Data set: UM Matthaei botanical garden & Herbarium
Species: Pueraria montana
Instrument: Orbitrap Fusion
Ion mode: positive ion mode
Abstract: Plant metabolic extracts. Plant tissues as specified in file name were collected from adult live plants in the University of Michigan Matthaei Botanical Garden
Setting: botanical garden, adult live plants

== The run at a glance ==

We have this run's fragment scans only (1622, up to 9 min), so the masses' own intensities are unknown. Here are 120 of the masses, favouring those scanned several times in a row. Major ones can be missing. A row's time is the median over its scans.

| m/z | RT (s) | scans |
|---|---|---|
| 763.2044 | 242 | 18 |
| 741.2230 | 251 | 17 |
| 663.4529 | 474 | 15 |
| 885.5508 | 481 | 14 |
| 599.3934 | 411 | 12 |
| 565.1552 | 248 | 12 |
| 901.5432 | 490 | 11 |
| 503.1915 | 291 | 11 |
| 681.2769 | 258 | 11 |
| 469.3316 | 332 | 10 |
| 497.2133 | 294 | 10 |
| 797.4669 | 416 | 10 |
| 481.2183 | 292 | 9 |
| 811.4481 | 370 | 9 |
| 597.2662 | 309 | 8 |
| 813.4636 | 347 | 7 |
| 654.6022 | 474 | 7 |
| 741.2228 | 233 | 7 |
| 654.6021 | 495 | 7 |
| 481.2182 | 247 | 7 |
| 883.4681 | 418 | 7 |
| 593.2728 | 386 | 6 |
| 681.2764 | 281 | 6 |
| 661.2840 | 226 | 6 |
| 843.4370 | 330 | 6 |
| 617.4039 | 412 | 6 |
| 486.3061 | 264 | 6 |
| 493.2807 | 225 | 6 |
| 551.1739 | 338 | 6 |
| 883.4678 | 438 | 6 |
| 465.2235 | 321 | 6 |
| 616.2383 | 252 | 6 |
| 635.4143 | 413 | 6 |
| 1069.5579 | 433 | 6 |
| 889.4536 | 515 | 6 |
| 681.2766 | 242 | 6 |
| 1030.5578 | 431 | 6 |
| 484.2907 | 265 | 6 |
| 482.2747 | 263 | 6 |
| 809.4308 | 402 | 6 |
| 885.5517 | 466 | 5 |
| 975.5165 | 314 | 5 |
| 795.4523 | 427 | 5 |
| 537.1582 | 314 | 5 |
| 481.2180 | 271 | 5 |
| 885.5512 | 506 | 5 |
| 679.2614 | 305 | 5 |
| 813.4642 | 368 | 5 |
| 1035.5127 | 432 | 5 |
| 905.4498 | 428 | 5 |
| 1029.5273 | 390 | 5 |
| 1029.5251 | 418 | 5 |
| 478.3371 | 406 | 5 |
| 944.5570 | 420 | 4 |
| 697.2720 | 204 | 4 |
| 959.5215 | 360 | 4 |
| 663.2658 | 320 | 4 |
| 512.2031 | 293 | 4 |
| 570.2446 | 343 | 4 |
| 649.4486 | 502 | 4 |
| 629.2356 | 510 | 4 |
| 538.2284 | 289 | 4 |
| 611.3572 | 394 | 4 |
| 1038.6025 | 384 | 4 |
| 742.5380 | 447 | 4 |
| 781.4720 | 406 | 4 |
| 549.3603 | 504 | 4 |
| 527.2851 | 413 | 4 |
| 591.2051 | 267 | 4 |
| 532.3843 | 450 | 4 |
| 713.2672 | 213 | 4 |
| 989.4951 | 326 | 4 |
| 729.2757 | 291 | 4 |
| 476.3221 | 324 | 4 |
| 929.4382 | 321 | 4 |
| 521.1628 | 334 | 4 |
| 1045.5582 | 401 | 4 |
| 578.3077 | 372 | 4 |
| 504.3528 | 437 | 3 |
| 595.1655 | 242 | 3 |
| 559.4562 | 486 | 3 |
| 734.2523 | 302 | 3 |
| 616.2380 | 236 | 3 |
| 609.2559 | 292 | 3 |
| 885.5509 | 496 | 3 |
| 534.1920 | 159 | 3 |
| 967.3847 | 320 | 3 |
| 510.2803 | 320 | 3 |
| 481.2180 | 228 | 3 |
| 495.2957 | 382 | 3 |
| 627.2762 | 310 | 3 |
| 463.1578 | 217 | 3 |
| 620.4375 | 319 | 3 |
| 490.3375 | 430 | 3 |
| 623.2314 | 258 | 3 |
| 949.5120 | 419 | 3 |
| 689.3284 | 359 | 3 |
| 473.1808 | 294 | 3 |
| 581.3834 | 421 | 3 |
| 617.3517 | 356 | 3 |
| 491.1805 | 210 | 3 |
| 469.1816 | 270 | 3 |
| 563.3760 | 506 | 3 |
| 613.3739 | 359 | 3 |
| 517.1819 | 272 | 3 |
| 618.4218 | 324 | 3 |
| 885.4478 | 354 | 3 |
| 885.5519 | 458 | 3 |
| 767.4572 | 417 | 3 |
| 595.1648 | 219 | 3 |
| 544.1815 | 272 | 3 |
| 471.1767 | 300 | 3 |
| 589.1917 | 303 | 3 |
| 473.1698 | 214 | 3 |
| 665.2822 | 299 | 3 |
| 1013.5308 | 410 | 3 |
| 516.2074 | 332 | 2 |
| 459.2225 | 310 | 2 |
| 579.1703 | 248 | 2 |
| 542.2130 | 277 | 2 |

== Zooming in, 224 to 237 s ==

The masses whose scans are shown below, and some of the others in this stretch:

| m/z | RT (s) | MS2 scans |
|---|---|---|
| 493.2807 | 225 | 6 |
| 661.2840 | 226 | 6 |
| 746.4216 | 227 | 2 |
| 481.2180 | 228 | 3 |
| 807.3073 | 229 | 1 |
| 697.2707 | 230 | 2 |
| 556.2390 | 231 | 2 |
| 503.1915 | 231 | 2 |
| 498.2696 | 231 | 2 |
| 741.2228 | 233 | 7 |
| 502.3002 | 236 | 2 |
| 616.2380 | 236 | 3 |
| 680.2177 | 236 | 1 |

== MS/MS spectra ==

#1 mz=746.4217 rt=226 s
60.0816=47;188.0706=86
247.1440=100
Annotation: Formula candidates: C39H60N3O11+, score 0.10. Small ions: 60.0816 C3H10N+.

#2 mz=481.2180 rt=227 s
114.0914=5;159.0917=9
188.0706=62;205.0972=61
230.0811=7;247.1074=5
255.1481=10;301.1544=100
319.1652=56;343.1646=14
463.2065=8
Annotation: Ion C23H33N2O9+, likely [M+H]+ of C23H32N2O9; structure open. (p = 1.00).
Assigned peaks: m/z 114.0914 C6H12NO+; m/z 159.0917 C10H11N2+; m/z 188.0706 C11H10NO2+; m/z 205.0972 C11H13N2O2+; m/z 230.0811 C13H12NO3+; m/z 247.1074 C13H15N2O3+; m/z 255.1481 C16H19N2O+; m/z 301.1544 C17H21N2O3+ (loss of C6H12O6); m/z 319.1652 C17H23N2O4+ (loss of C6H10O5); m/z 343.1646 C19H23N2O4+ (loss of C4H10O5); m/z 463.2065 C23H31N2O8+ (loss of H2O)

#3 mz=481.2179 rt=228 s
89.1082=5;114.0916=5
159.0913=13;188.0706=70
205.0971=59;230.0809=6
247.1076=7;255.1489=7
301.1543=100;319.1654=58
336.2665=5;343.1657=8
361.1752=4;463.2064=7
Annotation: Ion C23H33N2O9+, likely [M+H]+ of C23H32N2O9; structure open. (p = 1.00).
Assigned peaks: m/z 89.1082 C4H13N2+; m/z 114.0916 C6H12NO+; m/z 159.0913 C10H11N2+; m/z 188.0706 C11H10NO2+; m/z 205.0971 C11H13N2O2+; m/z 230.0809 C13H12NO3+; m/z 247.1076 C13H15N2O3+; m/z 255.1489 C16H19N2O+; m/z 301.1543 C17H21N2O3+ (loss of C6H12O6); m/z 319.1654 C17H23N2O4+ (loss of C6H10O5); m/z 343.1657 C19H23N2O4+ (loss of C4H10O5); m/z 361.1752 C19H25N2O5+ (loss of C4H8O4); m/z 463.2064 C23H31N2O8+ (loss of H2O)

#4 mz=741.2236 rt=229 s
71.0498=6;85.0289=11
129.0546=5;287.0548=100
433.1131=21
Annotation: Ion C33H41O19+, likely [M+H]+ of C33H40O19; structure open. (p = 1.00). Class: Flavonoids.
Assigned peaks: m/z 71.0498 C4H7O+; m/z 85.0289 C4H5O2+; m/z 129.0546 C6H9O3+; m/z 287.0548 C15H11O6+; m/z 433.1131 C21H21O10+
Ranked candidates for C33H40O19 [M+H]+: Kaempferol-3-Glucoside-2''-Rhamnoside-7-Rhamnoside, CC1OC(Oc2cc(O)c3c(=O)c(OC4OC(CO)C(O)C(O)C4OC4OC(C)C(O)C(O)C4O)c(-c4ccc(O)cc4)oc3c2)C(O)C(O)C1O 0.16; CC1OC(Oc2cc(O)c3c(=O)c(OC4OC(C)C(O)C(O)C4OC4OC(CO)C(O)C(O)C4O)c(-c4ccc(O)cc4)oc3c2)C(O)C(O)C1O 0.10; CC1OC(Oc2c(-c3ccc(O)cc3)oc3cc(OC4OC(CO)C(O)C(O)C4OC4OC(C)C(O)C(O)C4O)cc(O)c3c2=O)C(O)C(O)C1O 0.09; CC1OC(Oc2cc(O)c3c(=O)c(OC4OC(C)C(OC5OC(CO)C(O)C(O)C5O)C(O)C4O)c(-c4ccc(O)cc4)oc3c2)C(O)C(O)C1O 0.08; not listed 0.57

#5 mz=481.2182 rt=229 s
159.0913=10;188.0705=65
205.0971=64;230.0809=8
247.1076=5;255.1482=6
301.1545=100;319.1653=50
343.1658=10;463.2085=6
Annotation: Ion C23H33N2O9+, likely [M+H]+ of C23H32N2O9; structure open. (p = 1.00).
Assigned peaks: m/z 159.0913 C10H11N2+; m/z 188.0705 C11H10NO2+; m/z 205.0971 C11H13N2O2+; m/z 230.0809 C13H12NO3+; m/z 247.1076 C13H15N2O3+; m/z 255.1482 C16H19N2O+; m/z 301.1545 C17H21N2O3+ (loss of C6H12O6); m/z 319.1653 C17H23N2O4+ (loss of C6H10O5); m/z 343.1658 C19H23N2O4+ (loss of C4H10O5); m/z 463.2085 C23H31N2O8+ (loss of H2O)

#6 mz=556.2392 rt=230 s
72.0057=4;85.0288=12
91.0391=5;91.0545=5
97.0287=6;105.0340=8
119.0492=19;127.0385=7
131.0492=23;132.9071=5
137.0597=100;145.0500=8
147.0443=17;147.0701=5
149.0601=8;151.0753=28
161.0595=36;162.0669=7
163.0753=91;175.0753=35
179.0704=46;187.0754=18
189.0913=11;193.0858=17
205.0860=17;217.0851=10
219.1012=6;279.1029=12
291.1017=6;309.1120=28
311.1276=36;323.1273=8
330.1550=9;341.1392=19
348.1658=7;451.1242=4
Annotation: Tentatively COc1cc(C(OC2OC(CO)C(O)C(O)C2O)C(CO)Oc2ccc(C=CCO)cc2OC)ccc1O or a related isomer (C26H34O12, [M+NH4]+). (p = 0.53).
Assigned peaks: m/z 85.0288 C4H5O2+; m/z 91.0391 C3H7O3+; m/z 91.0545 C7H7+; m/z 97.0287 C5H5O2+; m/z 105.0340 C7H5O+; m/z 119.0492 C8H7O+; m/z 127.0385 C6H7O3+; m/z 131.0492 C9H7O+; m/z 137.0597 C8H9O2+; m/z 145.0500 C6H9O4+; m/z 147.0443 C9H7O2+; m/z 149.0601 C9H9O2+; m/z 151.0753 C9H11O2+; m/z 161.0595 C10H9O2+; m/z 163.0753 C10H11O2+; m/z 175.0753 C11H11O2+; m/z 179.0704 C10H11O3+; m/z 187.0754 C12H11O2+; m/z 189.0913 C12H13O2+; m/z 193.0858 C11H13O3+; m/z 205.0860 C12H13O3+; m/z 217.0851 C13H13O3+; m/z 219.1012 C13H15O3+; m/z 279.1029 C18H15O3+; m/z 291.1017 C19H15O3+; m/z 330.1550 C15H24NO7+; m/z 348.1658 C15H26NO8+

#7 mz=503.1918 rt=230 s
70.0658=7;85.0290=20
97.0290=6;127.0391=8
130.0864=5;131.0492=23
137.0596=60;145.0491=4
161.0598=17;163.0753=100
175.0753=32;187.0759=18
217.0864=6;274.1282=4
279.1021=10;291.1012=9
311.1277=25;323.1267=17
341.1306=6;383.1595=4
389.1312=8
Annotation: Comes out with scan 6, and together they fit one molecule, C26H34O12, as [M+NH4]+ there and [M+H-2H2O]+ here. From this scan alone: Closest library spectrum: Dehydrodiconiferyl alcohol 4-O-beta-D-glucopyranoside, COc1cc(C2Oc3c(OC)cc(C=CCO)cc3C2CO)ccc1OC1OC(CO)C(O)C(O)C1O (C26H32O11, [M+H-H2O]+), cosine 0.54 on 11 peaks; too weak to name it. Small ions: 130.0864 C6H12NO2+, 127.0391 C6H7O3+, 97.0290 C5H5O2+, 85.0290 C4H5O2+, 70.0658 C4H8N+.

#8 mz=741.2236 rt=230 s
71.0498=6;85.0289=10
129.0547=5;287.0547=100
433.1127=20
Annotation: Ion C33H41O19+, likely [M+H]+ of C33H40O19; structure open. (p = 1.00). Class: Flavonoids.
Assigned peaks: m/z 71.0498 C4H7O+; m/z 85.0289 C4H5O2+; m/z 129.0547 C6H9O3+; m/z 287.0547 C15H11O6+; m/z 433.1127 C21H21O10+
Ranked candidates for C33H40O19 [M+H]+: Kaempferol-3-Glucoside-2''-Rhamnoside-7-Rhamnoside, CC1OC(Oc2cc(O)c3c(=O)c(OC4OC(CO)C(O)C(O)C4OC4OC(C)C(O)C(O)C4O)c(-c4ccc(O)cc4)oc3c2)C(O)C(O)C1O 0.16; CC1OC(Oc2cc(O)c3c(=O)c(OC4OC(C)C(O)C(O)C4OC4OC(CO)C(O)C(O)C4O)c(-c4ccc(O)cc4)oc3c2)C(O)C(O)C1O 0.10; CC1OC(Oc2c(-c3ccc(O)cc3)oc3cc(OC4OC(CO)C(O)C(O)C4OC4OC(C)C(O)C(O)C4O)cc(O)c3c2=O)C(O)C(O)C1O 0.09; CC1OC(Oc2cc(O)c3c(=O)c(OC4OC(C)C(OC5OC(CO)C(O)C(O)C5O)C(O)C4O)c(-c4ccc(O)cc4)oc3c2)C(O)C(O)C1O 0.08; not listed 0.57

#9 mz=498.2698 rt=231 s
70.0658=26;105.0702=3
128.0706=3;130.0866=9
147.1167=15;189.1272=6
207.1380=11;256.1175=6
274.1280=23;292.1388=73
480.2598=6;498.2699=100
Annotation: The ion is best explained as C25H40NO9+.
Assigned peaks: m/z 70.0658 C4H8N+; m/z 105.0702 C8H9+; m/z 128.0706 C6H10NO2+; m/z 130.0866 C6H12NO2+; m/z 147.1167 C11H15+; m/z 189.1272 C13H17O+; m/z 207.1380 C13H19O2+; m/z 256.1175 C12H18NO5+; m/z 274.1280 C12H20NO6+; m/z 292.1388 C12H22NO7+; m/z 480.2598 C25H38NO8+ (loss of H2O); m/z 498.2699 C25H40NO9+ precursor

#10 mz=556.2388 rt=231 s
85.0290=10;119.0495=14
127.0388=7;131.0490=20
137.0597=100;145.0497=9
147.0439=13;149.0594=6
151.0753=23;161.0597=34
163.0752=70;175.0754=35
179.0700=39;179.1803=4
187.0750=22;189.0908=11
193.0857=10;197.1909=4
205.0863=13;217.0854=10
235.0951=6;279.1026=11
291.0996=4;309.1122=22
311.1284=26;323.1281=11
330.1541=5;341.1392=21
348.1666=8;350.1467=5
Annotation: Tentatively COc1cc(C(OC2OC(CO)C(O)C(O)C2O)C(CO)Oc2ccc(C=CCO)cc2OC)ccc1O or a related isomer (C26H34O12, [M+NH4]+). (p = 0.53).
Assigned peaks: m/z 85.0290 C4H5O2+; m/z 119.0495 C8H7O+; m/z 127.0388 C6H7O3+; m/z 131.0490 C9H7O+; m/z 137.0597 C8H9O2+; m/z 145.0497 C6H9O4+; m/z 147.0439 C9H7O2+; m/z 149.0594 C9H9O2+; m/z 151.0753 C9H11O2+; m/z 161.0597 C10H9O2+; m/z 163.0752 C10H11O2+; m/z 175.0754 C11H11O2+; m/z 179.0700 C10H11O3+; m/z 179.1803 C13H23+; m/z 187.0750 C12H11O2+; m/z 189.0908 C12H13O2+; m/z 193.0857 C11H13O3+; m/z 197.1909 C13H25O+; m/z 205.0863 C12H13O3+; m/z 217.0854 C13H13O3+; m/z 279.1026 C18H15O3+; m/z 330.1541 C15H24NO7+; m/z 348.1666 C15H26NO8+

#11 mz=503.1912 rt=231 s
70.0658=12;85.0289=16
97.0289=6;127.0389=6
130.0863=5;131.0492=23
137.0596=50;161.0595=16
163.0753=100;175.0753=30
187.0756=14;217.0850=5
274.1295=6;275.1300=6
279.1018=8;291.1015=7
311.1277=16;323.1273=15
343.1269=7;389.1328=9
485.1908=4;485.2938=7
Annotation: Comes out with scan 6, and the two masses fit one molecule, C26H34O12, as [M+NH4]+ there and [M+H-2H2O]+ here. Without that clue: Neutral losses: C6H12O6 to 323.1273. Small ions: 130.0863 C6H12NO2+, 127.0389 C6H7O3+, 97.0289 C5H5O2+, 85.0289 C4H5O2+, 70.0658 C4H8N+.

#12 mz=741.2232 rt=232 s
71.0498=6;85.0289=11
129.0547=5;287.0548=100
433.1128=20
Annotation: Ion C33H41O19+, likely [M+H]+ of C33H40O19; structure open. (p = 1.00). Class: Flavonoids.
Assigned peaks: m/z 71.0498 C4H7O+; m/z 85.0289 C4H5O2+; m/z 129.0547 C6H9O3+; m/z 287.0548 C15H11O6+; m/z 433.1128 C21H21O10+
Ranked candidates for C33H40O19 [M+H]+: Kaempferol-3-Glucoside-2''-Rhamnoside-7-Rhamnoside, CC1OC(Oc2cc(O)c3c(=O)c(OC4OC(CO)C(O)C(O)C4OC4OC(C)C(O)C(O)C4O)c(-c4ccc(O)cc4)oc3c2)C(O)C(O)C1O 0.16; CC1OC(Oc2cc(O)c3c(=O)c(OC4OC(C)C(O)C(O)C4OC4OC(CO)C(O)C(O)C4O)c(-c4ccc(O)cc4)oc3c2)C(O)C(O)C1O 0.10; CC1OC(Oc2c(-c3ccc(O)cc3)oc3cc(OC4OC(CO)C(O)C(O)C4OC4OC(C)C(O)C(O)C4O)cc(O)c3c2=O)C(O)C(O)C1O 0.09; CC1OC(Oc2cc(O)c3c(=O)c(OC4OC(C)C(OC5OC(CO)C(O)C(O)C5O)C(O)C4O)c(-c4ccc(O)cc4)oc3c2)C(O)C(O)C1O 0.08; not listed 0.57

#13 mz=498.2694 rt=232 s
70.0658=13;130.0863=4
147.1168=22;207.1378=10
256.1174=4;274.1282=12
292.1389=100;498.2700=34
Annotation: Formula candidates: C25H40NO9+, score 0.82. Under C25H40NO9+: peaks explained: 292.1389 C12H22NO7+, 274.1282 C12H20NO6+, 256.1174 C12H18NO5+, 207.1378 C13H19O2+, 147.1168 C11H15+.

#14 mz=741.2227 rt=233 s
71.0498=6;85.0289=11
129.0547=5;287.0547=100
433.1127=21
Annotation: Ion C33H41O19+, likely [M+H]+ of C33H40O19; structure open. (p = 1.00). Class: Flavonoids.
Assigned peaks: m/z 71.0498 C4H7O+; m/z 85.0289 C4H5O2+; m/z 129.0547 C6H9O3+; m/z 287.0547 C15H11O6+; m/z 433.1127 C21H21O10+
Ranked candidates for C33H40O19 [M+H]+: Kaempferol-3-Glucoside-2''-Rhamnoside-7-Rhamnoside, CC1OC(Oc2cc(O)c3c(=O)c(OC4OC(CO)C(O)C(O)C4OC4OC(C)C(O)C(O)C4O)c(-c4ccc(O)cc4)oc3c2)C(O)C(O)C1O 0.16; CC1OC(Oc2cc(O)c3c(=O)c(OC4OC(C)C(O)C(O)C4OC4OC(CO)C(O)C(O)C4O)c(-c4ccc(O)cc4)oc3c2)C(O)C(O)C1O 0.10; CC1OC(Oc2c(-c3ccc(O)cc3)oc3cc(OC4OC(CO)C(O)C(O)C4OC4OC(C)C(O)C(O)C4O)cc(O)c3c2=O)C(O)C(O)C1O 0.09; CC1OC(Oc2cc(O)c3c(=O)c(OC4OC(C)C(OC5OC(CO)C(O)C(O)C5O)C(O)C4O)c(-c4ccc(O)cc4)oc3c2)C(O)C(O)C1O 0.08; not listed 0.57

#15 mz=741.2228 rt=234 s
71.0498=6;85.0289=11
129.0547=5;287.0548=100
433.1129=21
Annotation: Ion C33H41O19+, likely [M+H]+ of C33H40O19; structure open. (p = 1.00). Class: Flavonoids.
Assigned peaks: m/z 71.0498 C4H7O+; m/z 85.0289 C4H5O2+; m/z 129.0547 C6H9O3+; m/z 287.0548 C15H11O6+; m/z 433.1129 C21H21O10+
Ranked candidates for C33H40O19 [M+H]+: Kaempferol-3-Glucoside-2''-Rhamnoside-7-Rhamnoside, CC1OC(Oc2cc(O)c3c(=O)c(OC4OC(CO)C(O)C(O)C4OC4OC(C)C(O)C(O)C4O)c(-c4ccc(O)cc4)oc3c2)C(O)C(O)C1O 0.16; CC1OC(Oc2cc(O)c3c(=O)c(OC4OC(C)C(O)C(O)C4OC4OC(CO)C(O)C(O)C4O)c(-c4ccc(O)cc4)oc3c2)C(O)C(O)C1O 0.10; CC1OC(Oc2c(-c3ccc(O)cc3)oc3cc(OC4OC(CO)C(O)C(O)C4OC4OC(C)C(O)C(O)C4O)cc(O)c3c2=O)C(O)C(O)C1O 0.09; CC1OC(Oc2cc(O)c3c(=O)c(OC4OC(C)C(OC5OC(CO)C(O)C(O)C5O)C(O)C4O)c(-c4ccc(O)cc4)oc3c2)C(O)C(O)C1O 0.08; not listed 0.57

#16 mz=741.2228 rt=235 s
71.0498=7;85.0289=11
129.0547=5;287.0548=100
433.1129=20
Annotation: Ion C33H41O19+, likely [M+H]+ of C33H40O19; structure open. (p = 1.00). Class: Flavonoids.
Assigned peaks: m/z 71.0498 C4H7O+; m/z 85.0289 C4H5O2+; m/z 129.0547 C6H9O3+; m/z 287.0548 C15H11O6+; m/z 433.1129 C21H21O10+
Ranked candidates for C33H40O19 [M+H]+: Kaempferol-3-Glucoside-2''-Rhamnoside-7-Rhamnoside, CC1OC(Oc2cc(O)c3c(=O)c(OC4OC(CO)C(O)C(O)C4OC4OC(C)C(O)C(O)C4O)c(-c4ccc(O)cc4)oc3c2)C(O)C(O)C1O 0.16; CC1OC(Oc2cc(O)c3c(=O)c(OC4OC(C)C(O)C(O)C4OC4OC(CO)C(O)C(O)C4O)c(-c4ccc(O)cc4)oc3c2)C(O)C(O)C1O 0.10; CC1OC(Oc2c(-c3ccc(O)cc3)oc3cc(OC4OC(CO)C(O)C(O)C4OC4OC(C)C(O)C(O)C4O)cc(O)c3c2=O)C(O)C(O)C1O 0.09; CC1OC(Oc2cc(O)c3c(=O)c(OC4OC(C)C(OC5OC(CO)C(O)C(O)C5O)C(O)C4O)c(-c4ccc(O)cc4)oc3c2)C(O)C(O)C1O 0.08; not listed 0.57

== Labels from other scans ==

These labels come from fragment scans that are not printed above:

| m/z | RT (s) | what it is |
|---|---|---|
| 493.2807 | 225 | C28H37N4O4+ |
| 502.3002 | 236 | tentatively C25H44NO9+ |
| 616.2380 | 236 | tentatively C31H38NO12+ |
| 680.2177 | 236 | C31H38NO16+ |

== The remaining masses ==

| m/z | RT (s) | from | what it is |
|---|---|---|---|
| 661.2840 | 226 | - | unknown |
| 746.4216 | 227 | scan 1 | unknown |
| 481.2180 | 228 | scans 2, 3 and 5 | probably C23H32N2O9 [M+H]+ |
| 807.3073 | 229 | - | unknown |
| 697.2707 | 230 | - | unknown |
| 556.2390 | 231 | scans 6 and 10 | tentatively COc1cc(C(OC2OC(CO)C(O)C(O)C2O)C(CO)Oc2ccc(C=CCO)cc2OC)ccc1O or an isomer, C26H34O12 [M+NH4]+ |
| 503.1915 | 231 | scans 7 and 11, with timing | probably [M+H-2H2O]+ of the molecule that gives 556.2390 (C26H34O12) |
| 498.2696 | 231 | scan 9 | C25H40NO9+ |
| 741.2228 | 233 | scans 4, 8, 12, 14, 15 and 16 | probably C33H40O19 [M+H]+ |

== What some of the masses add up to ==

- At 231 s, 2 masses probably come from one molecule, tentatively COc1cc(C(OC2OC(CO)C(O)C(O)C2O)C(CO)Oc2ccc(C=CCO)cc2OC)ccc1O or an isomer (C26H34O12): 556.2390 [M+NH4]+ and 503.1915 [M+H-2H2O]+.